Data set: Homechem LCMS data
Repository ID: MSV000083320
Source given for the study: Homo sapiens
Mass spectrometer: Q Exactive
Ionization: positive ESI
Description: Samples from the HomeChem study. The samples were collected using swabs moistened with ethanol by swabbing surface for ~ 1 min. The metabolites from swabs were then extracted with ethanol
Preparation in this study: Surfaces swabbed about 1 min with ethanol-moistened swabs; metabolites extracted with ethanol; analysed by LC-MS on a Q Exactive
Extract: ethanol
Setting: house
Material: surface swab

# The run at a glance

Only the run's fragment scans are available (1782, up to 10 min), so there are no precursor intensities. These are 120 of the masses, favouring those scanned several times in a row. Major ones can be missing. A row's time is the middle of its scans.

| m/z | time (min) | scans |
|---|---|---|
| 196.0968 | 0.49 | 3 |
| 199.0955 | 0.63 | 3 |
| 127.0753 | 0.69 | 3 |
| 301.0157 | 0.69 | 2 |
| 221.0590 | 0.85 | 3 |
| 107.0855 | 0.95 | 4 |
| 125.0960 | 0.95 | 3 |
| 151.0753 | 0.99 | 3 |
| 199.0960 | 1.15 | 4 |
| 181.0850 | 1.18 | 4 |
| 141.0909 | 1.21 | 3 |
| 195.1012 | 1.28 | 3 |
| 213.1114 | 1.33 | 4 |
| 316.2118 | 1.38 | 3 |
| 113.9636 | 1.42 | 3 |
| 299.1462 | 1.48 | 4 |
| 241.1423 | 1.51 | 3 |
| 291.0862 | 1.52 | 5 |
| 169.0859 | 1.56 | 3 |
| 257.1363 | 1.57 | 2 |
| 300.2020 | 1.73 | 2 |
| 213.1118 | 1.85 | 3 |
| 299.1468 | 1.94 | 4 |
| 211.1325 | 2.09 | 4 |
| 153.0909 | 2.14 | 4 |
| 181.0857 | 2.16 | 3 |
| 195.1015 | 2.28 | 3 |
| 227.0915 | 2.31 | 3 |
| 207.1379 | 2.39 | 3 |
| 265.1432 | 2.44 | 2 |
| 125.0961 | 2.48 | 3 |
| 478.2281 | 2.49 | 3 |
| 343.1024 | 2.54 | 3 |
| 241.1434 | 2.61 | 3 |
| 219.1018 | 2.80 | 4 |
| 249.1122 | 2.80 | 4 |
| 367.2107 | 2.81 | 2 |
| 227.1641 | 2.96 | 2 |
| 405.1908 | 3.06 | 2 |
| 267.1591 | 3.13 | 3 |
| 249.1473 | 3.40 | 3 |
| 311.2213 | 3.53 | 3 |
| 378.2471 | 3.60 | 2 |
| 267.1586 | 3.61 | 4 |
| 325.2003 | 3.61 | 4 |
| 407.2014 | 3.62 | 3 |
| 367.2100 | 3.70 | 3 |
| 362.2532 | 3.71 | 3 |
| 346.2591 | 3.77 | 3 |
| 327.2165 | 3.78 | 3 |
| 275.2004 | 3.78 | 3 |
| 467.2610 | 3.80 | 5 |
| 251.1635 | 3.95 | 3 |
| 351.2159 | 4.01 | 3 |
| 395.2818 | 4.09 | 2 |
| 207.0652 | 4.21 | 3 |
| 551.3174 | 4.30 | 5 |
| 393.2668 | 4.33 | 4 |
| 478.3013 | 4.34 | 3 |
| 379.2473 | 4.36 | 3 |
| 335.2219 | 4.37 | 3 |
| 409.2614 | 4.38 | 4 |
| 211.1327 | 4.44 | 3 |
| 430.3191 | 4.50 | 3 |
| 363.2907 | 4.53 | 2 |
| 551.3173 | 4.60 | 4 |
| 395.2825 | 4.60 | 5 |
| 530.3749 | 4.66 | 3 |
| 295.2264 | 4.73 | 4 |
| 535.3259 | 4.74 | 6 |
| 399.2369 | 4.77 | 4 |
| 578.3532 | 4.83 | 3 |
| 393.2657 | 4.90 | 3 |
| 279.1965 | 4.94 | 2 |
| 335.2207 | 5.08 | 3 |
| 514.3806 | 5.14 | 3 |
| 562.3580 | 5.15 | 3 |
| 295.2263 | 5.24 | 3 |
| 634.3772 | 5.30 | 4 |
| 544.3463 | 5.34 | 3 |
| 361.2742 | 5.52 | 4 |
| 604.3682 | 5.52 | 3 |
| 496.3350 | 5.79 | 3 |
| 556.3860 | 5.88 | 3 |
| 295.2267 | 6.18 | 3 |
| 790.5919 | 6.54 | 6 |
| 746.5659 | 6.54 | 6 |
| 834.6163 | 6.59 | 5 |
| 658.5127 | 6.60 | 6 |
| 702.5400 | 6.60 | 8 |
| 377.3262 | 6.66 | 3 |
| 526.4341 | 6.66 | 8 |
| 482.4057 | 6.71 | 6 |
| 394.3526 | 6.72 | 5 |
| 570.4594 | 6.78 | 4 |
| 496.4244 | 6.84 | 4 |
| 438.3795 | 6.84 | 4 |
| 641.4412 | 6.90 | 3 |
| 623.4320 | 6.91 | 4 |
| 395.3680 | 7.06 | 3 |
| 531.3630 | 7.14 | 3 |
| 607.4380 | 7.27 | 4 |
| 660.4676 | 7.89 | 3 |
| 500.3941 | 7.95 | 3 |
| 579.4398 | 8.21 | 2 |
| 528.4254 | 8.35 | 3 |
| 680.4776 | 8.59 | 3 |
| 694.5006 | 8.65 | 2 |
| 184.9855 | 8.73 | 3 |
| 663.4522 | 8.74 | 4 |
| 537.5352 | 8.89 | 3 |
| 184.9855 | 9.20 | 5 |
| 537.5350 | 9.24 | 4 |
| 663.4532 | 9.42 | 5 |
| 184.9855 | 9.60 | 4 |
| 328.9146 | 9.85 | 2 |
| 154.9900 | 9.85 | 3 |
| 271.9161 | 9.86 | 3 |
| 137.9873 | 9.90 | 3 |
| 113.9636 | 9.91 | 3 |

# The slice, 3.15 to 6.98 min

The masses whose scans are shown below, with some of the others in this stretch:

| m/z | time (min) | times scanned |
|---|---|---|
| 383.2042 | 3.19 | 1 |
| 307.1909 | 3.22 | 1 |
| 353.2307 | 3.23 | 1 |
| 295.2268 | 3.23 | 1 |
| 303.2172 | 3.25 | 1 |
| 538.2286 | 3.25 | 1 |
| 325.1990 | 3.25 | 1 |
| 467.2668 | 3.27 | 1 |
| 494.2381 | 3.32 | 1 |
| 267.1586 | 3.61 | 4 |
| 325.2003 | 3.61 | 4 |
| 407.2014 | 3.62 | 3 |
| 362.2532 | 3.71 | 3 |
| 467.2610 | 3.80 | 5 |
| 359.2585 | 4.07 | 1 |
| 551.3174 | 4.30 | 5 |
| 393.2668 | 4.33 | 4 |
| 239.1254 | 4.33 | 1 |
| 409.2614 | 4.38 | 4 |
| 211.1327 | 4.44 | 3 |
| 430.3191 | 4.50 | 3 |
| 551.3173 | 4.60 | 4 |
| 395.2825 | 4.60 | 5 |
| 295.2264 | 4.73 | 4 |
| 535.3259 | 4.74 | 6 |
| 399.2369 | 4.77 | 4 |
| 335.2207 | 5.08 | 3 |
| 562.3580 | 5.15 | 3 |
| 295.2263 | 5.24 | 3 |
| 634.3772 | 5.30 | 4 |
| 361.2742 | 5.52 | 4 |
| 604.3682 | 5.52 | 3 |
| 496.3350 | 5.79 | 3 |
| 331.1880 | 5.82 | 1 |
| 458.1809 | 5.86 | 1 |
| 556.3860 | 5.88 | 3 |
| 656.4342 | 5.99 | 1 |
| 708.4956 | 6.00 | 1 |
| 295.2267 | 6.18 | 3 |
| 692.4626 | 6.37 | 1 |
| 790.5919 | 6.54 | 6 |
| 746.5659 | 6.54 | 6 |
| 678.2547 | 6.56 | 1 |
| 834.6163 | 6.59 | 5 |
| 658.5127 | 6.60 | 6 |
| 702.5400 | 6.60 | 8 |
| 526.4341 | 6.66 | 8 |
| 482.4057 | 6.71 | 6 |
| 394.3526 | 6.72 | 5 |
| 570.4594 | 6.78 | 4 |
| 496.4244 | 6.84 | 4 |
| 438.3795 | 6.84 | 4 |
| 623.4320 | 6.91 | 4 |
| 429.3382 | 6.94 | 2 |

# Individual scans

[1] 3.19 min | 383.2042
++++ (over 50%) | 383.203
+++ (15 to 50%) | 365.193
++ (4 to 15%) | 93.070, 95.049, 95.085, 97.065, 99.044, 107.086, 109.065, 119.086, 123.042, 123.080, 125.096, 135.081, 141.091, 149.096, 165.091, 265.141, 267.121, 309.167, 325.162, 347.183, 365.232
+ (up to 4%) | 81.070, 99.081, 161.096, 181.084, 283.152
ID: Likely formula C18H32O7 ([M+Na]+, ion C18H32NaO7+). A better scan would help confirm this.
Assigned peaks:
81.070: C6H9+
93.070: C7H9+
95.049: C6H7O+
95.085: C7H11+
97.065: C6H9O+
99.044: C5H7O2+
99.081: C6H11O+
107.086: C8H11+
109.065: C7H9O+
119.086: C9H11+
123.042: C5H8NaO2+
141.091: C8H13O2+
149.096: C10H13O+
161.096: C11H13O+
165.091: C10H13O2+
265.141: C13H22NaO4+
267.121: C12H20NaO5+
283.152: C13H24NaO5+
309.167: C15H26NaO5+ loss of C3H6O2
325.162: C15H26NaO6+ loss of C3H6O
365.193: C18H30NaO6+ loss of H2O
383.203: C18H32NaO7+ precursor

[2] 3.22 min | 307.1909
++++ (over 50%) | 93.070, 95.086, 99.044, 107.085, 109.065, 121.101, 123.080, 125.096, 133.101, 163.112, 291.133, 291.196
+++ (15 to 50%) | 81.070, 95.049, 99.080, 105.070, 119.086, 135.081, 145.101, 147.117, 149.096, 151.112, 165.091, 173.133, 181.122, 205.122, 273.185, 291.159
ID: Tentative composition C18H27O4+.
Assigned peaks:
81.070: C6H9+
93.070: C7H9+
95.049: C6H7O+
95.086: C7H11+
99.044: C5H7O2+
99.080: C6H11O+
105.070: C8H9+
107.085: C8H11+
109.065: C7H9O+
119.086: C9H11+
145.101: C11H13+
147.117: C11H15+
149.096: C10H13O+
151.112: C10H15O+
163.112: C11H15O+
165.091: C10H13O2+
173.133: C13H17+
181.122: C11H17O2+
205.122: C13H17O2+
291.159: C17H23O4+ loss of CH4

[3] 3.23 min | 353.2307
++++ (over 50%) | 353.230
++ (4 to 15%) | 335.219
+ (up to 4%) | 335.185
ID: Tentative composition C18H34NaO5+. A better scan would help confirm this.
Assigned peaks:
335.219: C18H32NaO4+ loss of H2O
353.230: C18H34NaO5+ precursor

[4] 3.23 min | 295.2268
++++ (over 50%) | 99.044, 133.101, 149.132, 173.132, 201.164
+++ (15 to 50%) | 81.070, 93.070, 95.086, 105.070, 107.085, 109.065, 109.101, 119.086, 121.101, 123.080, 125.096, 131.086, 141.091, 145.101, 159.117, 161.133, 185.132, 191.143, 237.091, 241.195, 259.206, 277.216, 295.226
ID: Likely formula C18H30O3 ([M+H]+, ion C18H31O3+).
Assigned peaks:
81.070: C6H9+
93.070: C7H9+
95.086: C7H11+
99.044: C5H7O2+
105.070: C8H9+
107.085: C8H11+
109.065: C7H9O+
109.101: C8H13+
119.086: C9H11+
131.086: C10H11+
141.091: C8H13O2+
145.101: C11H13+
149.132: C11H17+
159.117: C12H15+
161.133: C12H17+
191.143: C13H19O+
201.164: C15H21+
241.195: C18H25+ loss of 3 H2O
259.206: C18H27O+ loss of 2 H2O
277.216: C18H29O2+ loss of H2O
295.226: C18H31O3+ precursor

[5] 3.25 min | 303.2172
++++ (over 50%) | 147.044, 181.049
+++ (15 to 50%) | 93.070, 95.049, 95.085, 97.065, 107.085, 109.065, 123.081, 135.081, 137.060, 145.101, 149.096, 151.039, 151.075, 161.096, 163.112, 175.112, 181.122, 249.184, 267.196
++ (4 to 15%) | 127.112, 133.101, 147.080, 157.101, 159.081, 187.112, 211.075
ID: Tentative composition C16H31O5+. A better scan would help confirm this.
Assigned peaks:
93.070: C7H9+
95.049: C6H7O+
95.085: C7H11+
97.065: C6H9O+
107.085: C8H11+
109.065: C7H9O+
127.112: C8H15O+
137.060: C8H9O2+
145.101: C11H13+
147.080: C10H11O+
149.096: C10H13O+
151.075: C9H11O2+
157.101: C12H13+
159.081: C11H11O+
161.096: C11H13O+
163.112: C11H15O+
187.112: C13H15O+
249.184: C16H25O2+ loss of 3 H2O
267.196: C16H27O3+ loss of 2 H2O

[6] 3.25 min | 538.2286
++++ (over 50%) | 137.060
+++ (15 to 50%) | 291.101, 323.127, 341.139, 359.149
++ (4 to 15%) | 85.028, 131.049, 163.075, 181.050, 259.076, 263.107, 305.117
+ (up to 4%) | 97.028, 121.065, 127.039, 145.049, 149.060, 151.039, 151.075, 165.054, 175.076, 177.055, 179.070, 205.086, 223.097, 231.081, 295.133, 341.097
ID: [M+NH4]+ of C26H32O11; a weak lead is Matairesinoside, COc1cc(CC2COC(=O)C2Cc2ccc(OC3OC(CO)C(O)C(O)C3O)c(OC)c2)ccc1O or something close to it. Likely class: Lignan glycosides.
Assigned peaks:
85.028: C4H5O2+
131.049: C9H7O+
137.060: C8H9O2+
163.075: C10H11O2+
181.050: C9H9O4+
259.076: C18H11O2+
263.107: C18H15O2+
291.101: C19H15O3+
341.139: C20H21O5+
359.149: C20H23O6+

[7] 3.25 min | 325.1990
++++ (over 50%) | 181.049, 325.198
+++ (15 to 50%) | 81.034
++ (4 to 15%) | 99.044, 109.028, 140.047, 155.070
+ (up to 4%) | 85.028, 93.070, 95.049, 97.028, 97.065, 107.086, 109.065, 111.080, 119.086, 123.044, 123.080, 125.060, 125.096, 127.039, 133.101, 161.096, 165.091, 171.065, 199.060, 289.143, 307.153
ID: Tentative composition C16H30NaO5+. Another ion of the same compound would help confirm this.

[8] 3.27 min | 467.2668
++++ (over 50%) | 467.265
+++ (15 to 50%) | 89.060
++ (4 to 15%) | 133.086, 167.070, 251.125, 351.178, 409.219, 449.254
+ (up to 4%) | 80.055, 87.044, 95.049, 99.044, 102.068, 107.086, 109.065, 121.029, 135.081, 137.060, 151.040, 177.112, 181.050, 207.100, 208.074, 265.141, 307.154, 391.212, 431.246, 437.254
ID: Low-mass fragments fit 137.060 C8H9O2+, 109.065 C7H9O+, 107.086 C8H11+, 99.044 C5H7O2+, 95.049 C6H7O+, 89.060 C4H9O2+, 87.044 C4H7O2+. Possible markers: 89.060 (polyethylene glycol unit).

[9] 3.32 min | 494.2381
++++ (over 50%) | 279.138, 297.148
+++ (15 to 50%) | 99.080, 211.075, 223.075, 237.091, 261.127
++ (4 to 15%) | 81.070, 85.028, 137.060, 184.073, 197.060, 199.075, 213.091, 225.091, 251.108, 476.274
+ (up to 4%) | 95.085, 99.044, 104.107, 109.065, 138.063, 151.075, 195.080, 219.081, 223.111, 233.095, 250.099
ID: Likely formula C25H32O9 ([M+NH4]+, ion C25H36NO9+).
Assigned peaks:
81.070: C6H9+
85.028: C4H5O2+
99.080: C6H11O+
137.060: C8H9O2+
197.060: C13H9O2+
199.075: C13H11O2+
211.075: C14H11O2+
213.091: C14H13O2+
223.075: C15H11O2+
225.091: C15H13O2+
237.091: C16H13O2+
261.127: C19H17O+
297.148: C19H21O3+

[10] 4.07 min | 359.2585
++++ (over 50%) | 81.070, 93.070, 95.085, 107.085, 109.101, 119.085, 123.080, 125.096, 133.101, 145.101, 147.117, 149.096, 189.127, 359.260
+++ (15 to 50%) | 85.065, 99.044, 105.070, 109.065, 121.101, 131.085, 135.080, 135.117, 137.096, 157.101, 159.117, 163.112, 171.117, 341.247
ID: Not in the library, but it fragments like Normethandrone (CC1(O)CCC2C3CCC4=CC(=O)CCC4C3CCC21C) offset by +70.0419 = +C4H6O. Likely C23H34O3, observed as [M+H]+. Treat the relationship as a lead only.
Assigned peaks:
81.070: C6H9+
93.070: C7H9+
95.085: C7H11+
105.070: C8H9+
107.085: C8H11+
109.065: C7H9O+
109.101: C8H13+
119.085: C9H11+
131.085: C10H11+
135.117: C10H15+
137.096: C9H13O+
145.101: C11H13+
147.117: C11H15+
149.096: C10H13O+
157.101: C12H13+
159.117: C12H15+
163.112: C11H15O+
171.117: C13H15+
189.127: C13H17O+
341.247: C23H33O2+ loss of H2O
359.260: C23H35O3+ precursor

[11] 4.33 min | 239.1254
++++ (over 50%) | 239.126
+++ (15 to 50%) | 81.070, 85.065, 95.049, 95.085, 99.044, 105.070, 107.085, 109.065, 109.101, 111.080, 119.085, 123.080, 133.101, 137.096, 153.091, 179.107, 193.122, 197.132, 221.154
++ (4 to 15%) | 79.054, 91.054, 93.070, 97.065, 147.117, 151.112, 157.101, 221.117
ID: The ion is C11H20NaO4+. Another ion of the same compound would help confirm this.
Assigned peaks:
79.054: C6H7+
81.070: C6H9+
85.065: C5H9O+
91.054: C7H7+
93.070: C7H9+
95.049: C6H7O+
95.085: C7H11+
97.065: C6H9O+
99.044: C5H7O2+
105.070: C8H9+
107.085: C8H11+
109.065: C7H9O+
109.101: C8H13+
111.080: C7H11O+
119.085: C9H11+
137.096: C9H13O+
147.117: C11H15+
151.112: C10H15O+
153.091: C9H13O2+
179.107: C11H15O2+
239.126: C11H20NaO4+ precursor

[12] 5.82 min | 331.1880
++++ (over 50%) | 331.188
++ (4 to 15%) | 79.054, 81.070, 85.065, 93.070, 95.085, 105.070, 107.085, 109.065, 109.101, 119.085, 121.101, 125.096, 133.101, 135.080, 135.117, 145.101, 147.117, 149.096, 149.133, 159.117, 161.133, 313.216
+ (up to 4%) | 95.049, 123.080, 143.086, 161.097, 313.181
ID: The ion is C18H28NaO4+. Another ion of the same compound would help confirm this.
Assigned peaks:
79.054: C6H7+
81.070: C6H9+
85.065: C5H9O+
93.070: C7H9+
95.049: C6H7O+
95.085: C7H11+
105.070: C8H9+
107.085: C8H11+
109.065: C7H9O+
109.101: C8H13+
119.085: C9H11+
135.117: C10H15+
143.086: C11H11+
145.101: C11H13+
147.117: C11H15+
149.096: C10H13O+
149.133: C11H17+
159.117: C12H15+
161.133: C12H17+
331.188: C18H28NaO4+ precursor

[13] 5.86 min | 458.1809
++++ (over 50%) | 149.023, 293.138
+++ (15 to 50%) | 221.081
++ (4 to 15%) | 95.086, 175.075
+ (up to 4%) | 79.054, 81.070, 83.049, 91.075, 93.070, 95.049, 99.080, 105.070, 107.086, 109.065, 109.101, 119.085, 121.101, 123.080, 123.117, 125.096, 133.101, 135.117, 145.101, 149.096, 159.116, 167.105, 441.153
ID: [M+NH4]+ of C24H24O8; a weak lead is pharacine, O=C1OCCCCOC(=O)c2ccc(cc2)C(=O)OCCCCOC(=O)c2ccc1cc2 or something close to it. Likely class: Benzene and substituted derivatives.
Ranked candidates for C24H24O8 [M+NH4]+:
pharacine, O=C1OCCCCOC(=O)c2ccc(cc2)C(=O)OCCCCOC(=O)c2ccc1cc2 (0.27)
O=C1OCCCCOC(=O)c2ccccc2C(=O)OCCCCOC(=O)c2ccccc21 (0.22)
none of these (0.51)
Assigned peaks:
95.086: C7H11+
149.023: C8H5O3+
175.075: C11H11O2+
221.081: C12H13O4+
293.138: C16H21O5+

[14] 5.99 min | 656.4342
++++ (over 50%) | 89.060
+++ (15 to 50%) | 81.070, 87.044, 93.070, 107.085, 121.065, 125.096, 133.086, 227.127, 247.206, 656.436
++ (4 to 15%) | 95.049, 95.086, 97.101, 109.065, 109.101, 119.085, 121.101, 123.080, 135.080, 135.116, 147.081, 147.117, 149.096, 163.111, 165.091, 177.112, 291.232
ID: The ion is C33H63NNaO10+. Another ion of the same compound would help confirm this.
Assigned peaks:
81.070: C6H9+
87.044: C4H7O2+
89.060: C4H9O2+
93.070: C7H9+
95.049: C6H7O+
95.086: C7H11+
97.101: C7H13+
107.085: C8H11+
109.065: C7H9O+
109.101: C8H13+
119.085: C9H11+
121.065: C8H9O+
135.116: C10H15+
147.081: C10H11O+
147.117: C11H15+
149.096: C10H13O+
163.111: C11H15O+
165.091: C10H13O2+
177.112: C8H17O4+
227.127: C12H19O4+
247.206: C17H27O+
291.232: C19H31O2+
656.436: C33H63NNaO10+ precursor

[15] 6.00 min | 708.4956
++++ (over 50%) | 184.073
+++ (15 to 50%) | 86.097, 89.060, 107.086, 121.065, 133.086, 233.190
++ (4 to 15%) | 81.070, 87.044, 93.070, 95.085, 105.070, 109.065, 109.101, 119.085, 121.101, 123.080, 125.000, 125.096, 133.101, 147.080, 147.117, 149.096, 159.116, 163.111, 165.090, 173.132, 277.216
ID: Lipid: PC O-32:6 (C40H70NO7P, [M+H]+).
Assigned peaks:
81.070: C6H9+
86.097: C5H12N+
87.044: C4H7O2+
93.070: C7H9+
95.085: C7H11+
105.070: C8H9+
107.086: C8H11+
109.065: C7H9O+
109.101: C8H13+
119.085: C9H11+
121.065: C8H9O+
125.000: C2H6O4P+
147.080: C10H11O+
147.117: C11H15+
149.096: C10H13O+
159.116: C12H15+
163.111: C11H15O+
165.090: C10H13O2+
173.132: C13H17+
184.073: C5H15NO4P+
233.190: C16H25O+
277.216: C18H29O2+

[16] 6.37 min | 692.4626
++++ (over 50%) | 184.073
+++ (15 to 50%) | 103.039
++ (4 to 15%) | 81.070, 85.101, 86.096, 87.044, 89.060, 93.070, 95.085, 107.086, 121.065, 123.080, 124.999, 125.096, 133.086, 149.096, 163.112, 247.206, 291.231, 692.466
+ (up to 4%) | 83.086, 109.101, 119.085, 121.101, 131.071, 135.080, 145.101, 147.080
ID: Level 4: C39H67NO7P+.
Assigned peaks:
81.070: C6H9+
85.101: C6H13+
86.096: C5H12N+
87.044: C4H7O2+
93.070: C7H9+
95.085: C7H11+
103.039: C4H7O3+
107.086: C8H11+
121.065: C8H9O+
124.999: C2H6O4P+
149.096: C10H13O+
163.112: C11H15O+
184.073: C5H15NO4P+
247.206: C17H27O+
291.231: C19H31O2+
692.466: C39H67NO7P+ precursor

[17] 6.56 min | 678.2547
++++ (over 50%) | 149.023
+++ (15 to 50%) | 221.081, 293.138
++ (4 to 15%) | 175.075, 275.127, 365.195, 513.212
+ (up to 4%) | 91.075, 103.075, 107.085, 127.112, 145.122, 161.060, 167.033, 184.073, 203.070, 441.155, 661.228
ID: Likely formula C36H36O12 ([M+NH4]+, ion C36H40NO12+).
Ranked candidates for C36H36O12 [M+NH4]+:
O=C1OCCCCOC(=O)c2ccc(cc2)C(=O)OCCCCOC(=O)c2ccc(cc2)C(=O)OCCCCOC(=O)c2ccc1cc2 (0.10)
none of these (0.90)
Assigned peaks:
149.023: C8H5O3+
175.075: C11H11O2+
221.081: C12H13O4+
275.127: C16H19O4+
293.138: C16H21O5+
365.195: C20H29O6+
513.212: C28H33O9+

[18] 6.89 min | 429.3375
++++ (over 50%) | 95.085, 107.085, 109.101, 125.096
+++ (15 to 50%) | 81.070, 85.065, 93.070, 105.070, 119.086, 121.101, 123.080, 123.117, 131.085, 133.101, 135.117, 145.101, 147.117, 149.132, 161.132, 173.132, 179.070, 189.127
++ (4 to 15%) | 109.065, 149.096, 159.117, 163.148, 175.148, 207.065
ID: Level 3: related to the [M+H-H2O]+ ion of Lithocholic acid, CC(CCC(=O)O)C1CCC2C3CCC4CC(O)CCC4(C)C3CCC12C, with +C4H6O (+70.0419 Da). That gives C28H45O3+. Treat the relationship as a lead only.
Assigned peaks:
81.070: C6H9+
93.070: C7H9+
95.085: C7H11+
105.070: C8H9+
107.085: C8H11+
109.101: C8H13+
119.086: C9H11+
123.117: C9H15+
131.085: C10H11+
135.117: C10H15+
145.101: C11H13+
147.117: C11H15+
149.096: C10H13O+
149.132: C11H17+
159.117: C12H15+
161.132: C12H17+
163.148: C12H19+
173.132: C13H17+
175.148: C13H19+
189.127: C13H17O+

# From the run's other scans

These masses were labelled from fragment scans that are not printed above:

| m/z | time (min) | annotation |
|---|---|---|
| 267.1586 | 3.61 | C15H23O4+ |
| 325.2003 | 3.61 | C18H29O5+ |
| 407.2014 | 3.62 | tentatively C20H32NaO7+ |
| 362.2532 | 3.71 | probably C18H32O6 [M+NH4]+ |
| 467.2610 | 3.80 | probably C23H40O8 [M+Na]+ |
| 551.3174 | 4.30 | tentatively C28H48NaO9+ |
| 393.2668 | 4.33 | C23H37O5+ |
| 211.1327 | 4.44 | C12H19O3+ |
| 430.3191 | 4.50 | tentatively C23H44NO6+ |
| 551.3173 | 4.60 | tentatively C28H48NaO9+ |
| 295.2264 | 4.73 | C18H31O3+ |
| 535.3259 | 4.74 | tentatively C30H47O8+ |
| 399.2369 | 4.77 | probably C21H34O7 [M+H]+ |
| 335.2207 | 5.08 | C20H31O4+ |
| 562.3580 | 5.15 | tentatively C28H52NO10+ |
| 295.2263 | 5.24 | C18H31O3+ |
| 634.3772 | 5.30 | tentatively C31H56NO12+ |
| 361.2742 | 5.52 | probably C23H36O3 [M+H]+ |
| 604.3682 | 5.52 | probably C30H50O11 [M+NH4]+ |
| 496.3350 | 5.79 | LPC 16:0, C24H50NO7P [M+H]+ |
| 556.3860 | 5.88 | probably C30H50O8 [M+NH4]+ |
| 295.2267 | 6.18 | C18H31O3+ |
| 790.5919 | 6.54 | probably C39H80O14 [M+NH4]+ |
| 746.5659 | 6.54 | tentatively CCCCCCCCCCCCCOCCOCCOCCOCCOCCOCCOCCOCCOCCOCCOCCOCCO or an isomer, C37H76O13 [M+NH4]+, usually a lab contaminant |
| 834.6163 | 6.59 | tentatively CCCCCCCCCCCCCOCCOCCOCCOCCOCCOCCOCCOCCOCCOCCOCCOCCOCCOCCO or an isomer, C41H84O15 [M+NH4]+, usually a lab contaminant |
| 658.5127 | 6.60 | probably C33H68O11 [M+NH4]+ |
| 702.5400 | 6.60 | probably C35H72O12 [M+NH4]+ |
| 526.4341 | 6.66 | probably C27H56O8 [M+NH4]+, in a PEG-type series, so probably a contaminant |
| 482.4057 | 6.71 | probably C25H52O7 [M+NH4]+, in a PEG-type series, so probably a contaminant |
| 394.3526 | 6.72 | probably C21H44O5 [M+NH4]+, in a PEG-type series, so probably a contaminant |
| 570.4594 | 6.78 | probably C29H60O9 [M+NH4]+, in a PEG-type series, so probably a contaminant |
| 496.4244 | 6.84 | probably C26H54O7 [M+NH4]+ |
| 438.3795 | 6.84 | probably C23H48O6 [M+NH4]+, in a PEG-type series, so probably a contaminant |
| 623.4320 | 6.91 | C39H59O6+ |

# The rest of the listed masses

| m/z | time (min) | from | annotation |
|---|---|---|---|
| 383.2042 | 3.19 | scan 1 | probably C18H32O7 [M+Na]+ |
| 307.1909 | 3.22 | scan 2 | tentatively C18H27O4+ |
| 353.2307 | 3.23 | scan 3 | tentatively C18H34NaO5+ |
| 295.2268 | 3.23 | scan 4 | probably C18H30O3 [M+H]+ |
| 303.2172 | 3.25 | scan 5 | tentatively C16H31O5+ |
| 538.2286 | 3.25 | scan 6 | tentatively Matairesinoside or an isomer, C26H32O11 [M+NH4]+ |
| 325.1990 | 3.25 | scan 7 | tentatively C16H30NaO5+ |
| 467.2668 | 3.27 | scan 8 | not assigned |
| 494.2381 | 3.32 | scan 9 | probably C25H32O9 [M+NH4]+ |
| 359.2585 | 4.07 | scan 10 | probably C23H34O3 [M+H]+ |
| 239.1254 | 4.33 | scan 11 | probably C11H20NaO4+ |
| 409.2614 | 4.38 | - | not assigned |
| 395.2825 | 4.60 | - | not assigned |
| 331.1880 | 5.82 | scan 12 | probably C18H28NaO4+ |
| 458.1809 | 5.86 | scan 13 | tentatively pharacine or an isomer, C24H24O8 [M+NH4]+, usually a lab contaminant |
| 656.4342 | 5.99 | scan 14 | probably C33H63NNaO10+ |
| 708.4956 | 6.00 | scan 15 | PC O-32:6, C40H70NO7P [M+H]+ |
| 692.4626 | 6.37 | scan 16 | C39H67NO7P+ |
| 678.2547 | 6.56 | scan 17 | probably C36H36O12 [M+NH4]+ |
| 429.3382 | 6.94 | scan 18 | C28H45O3+ |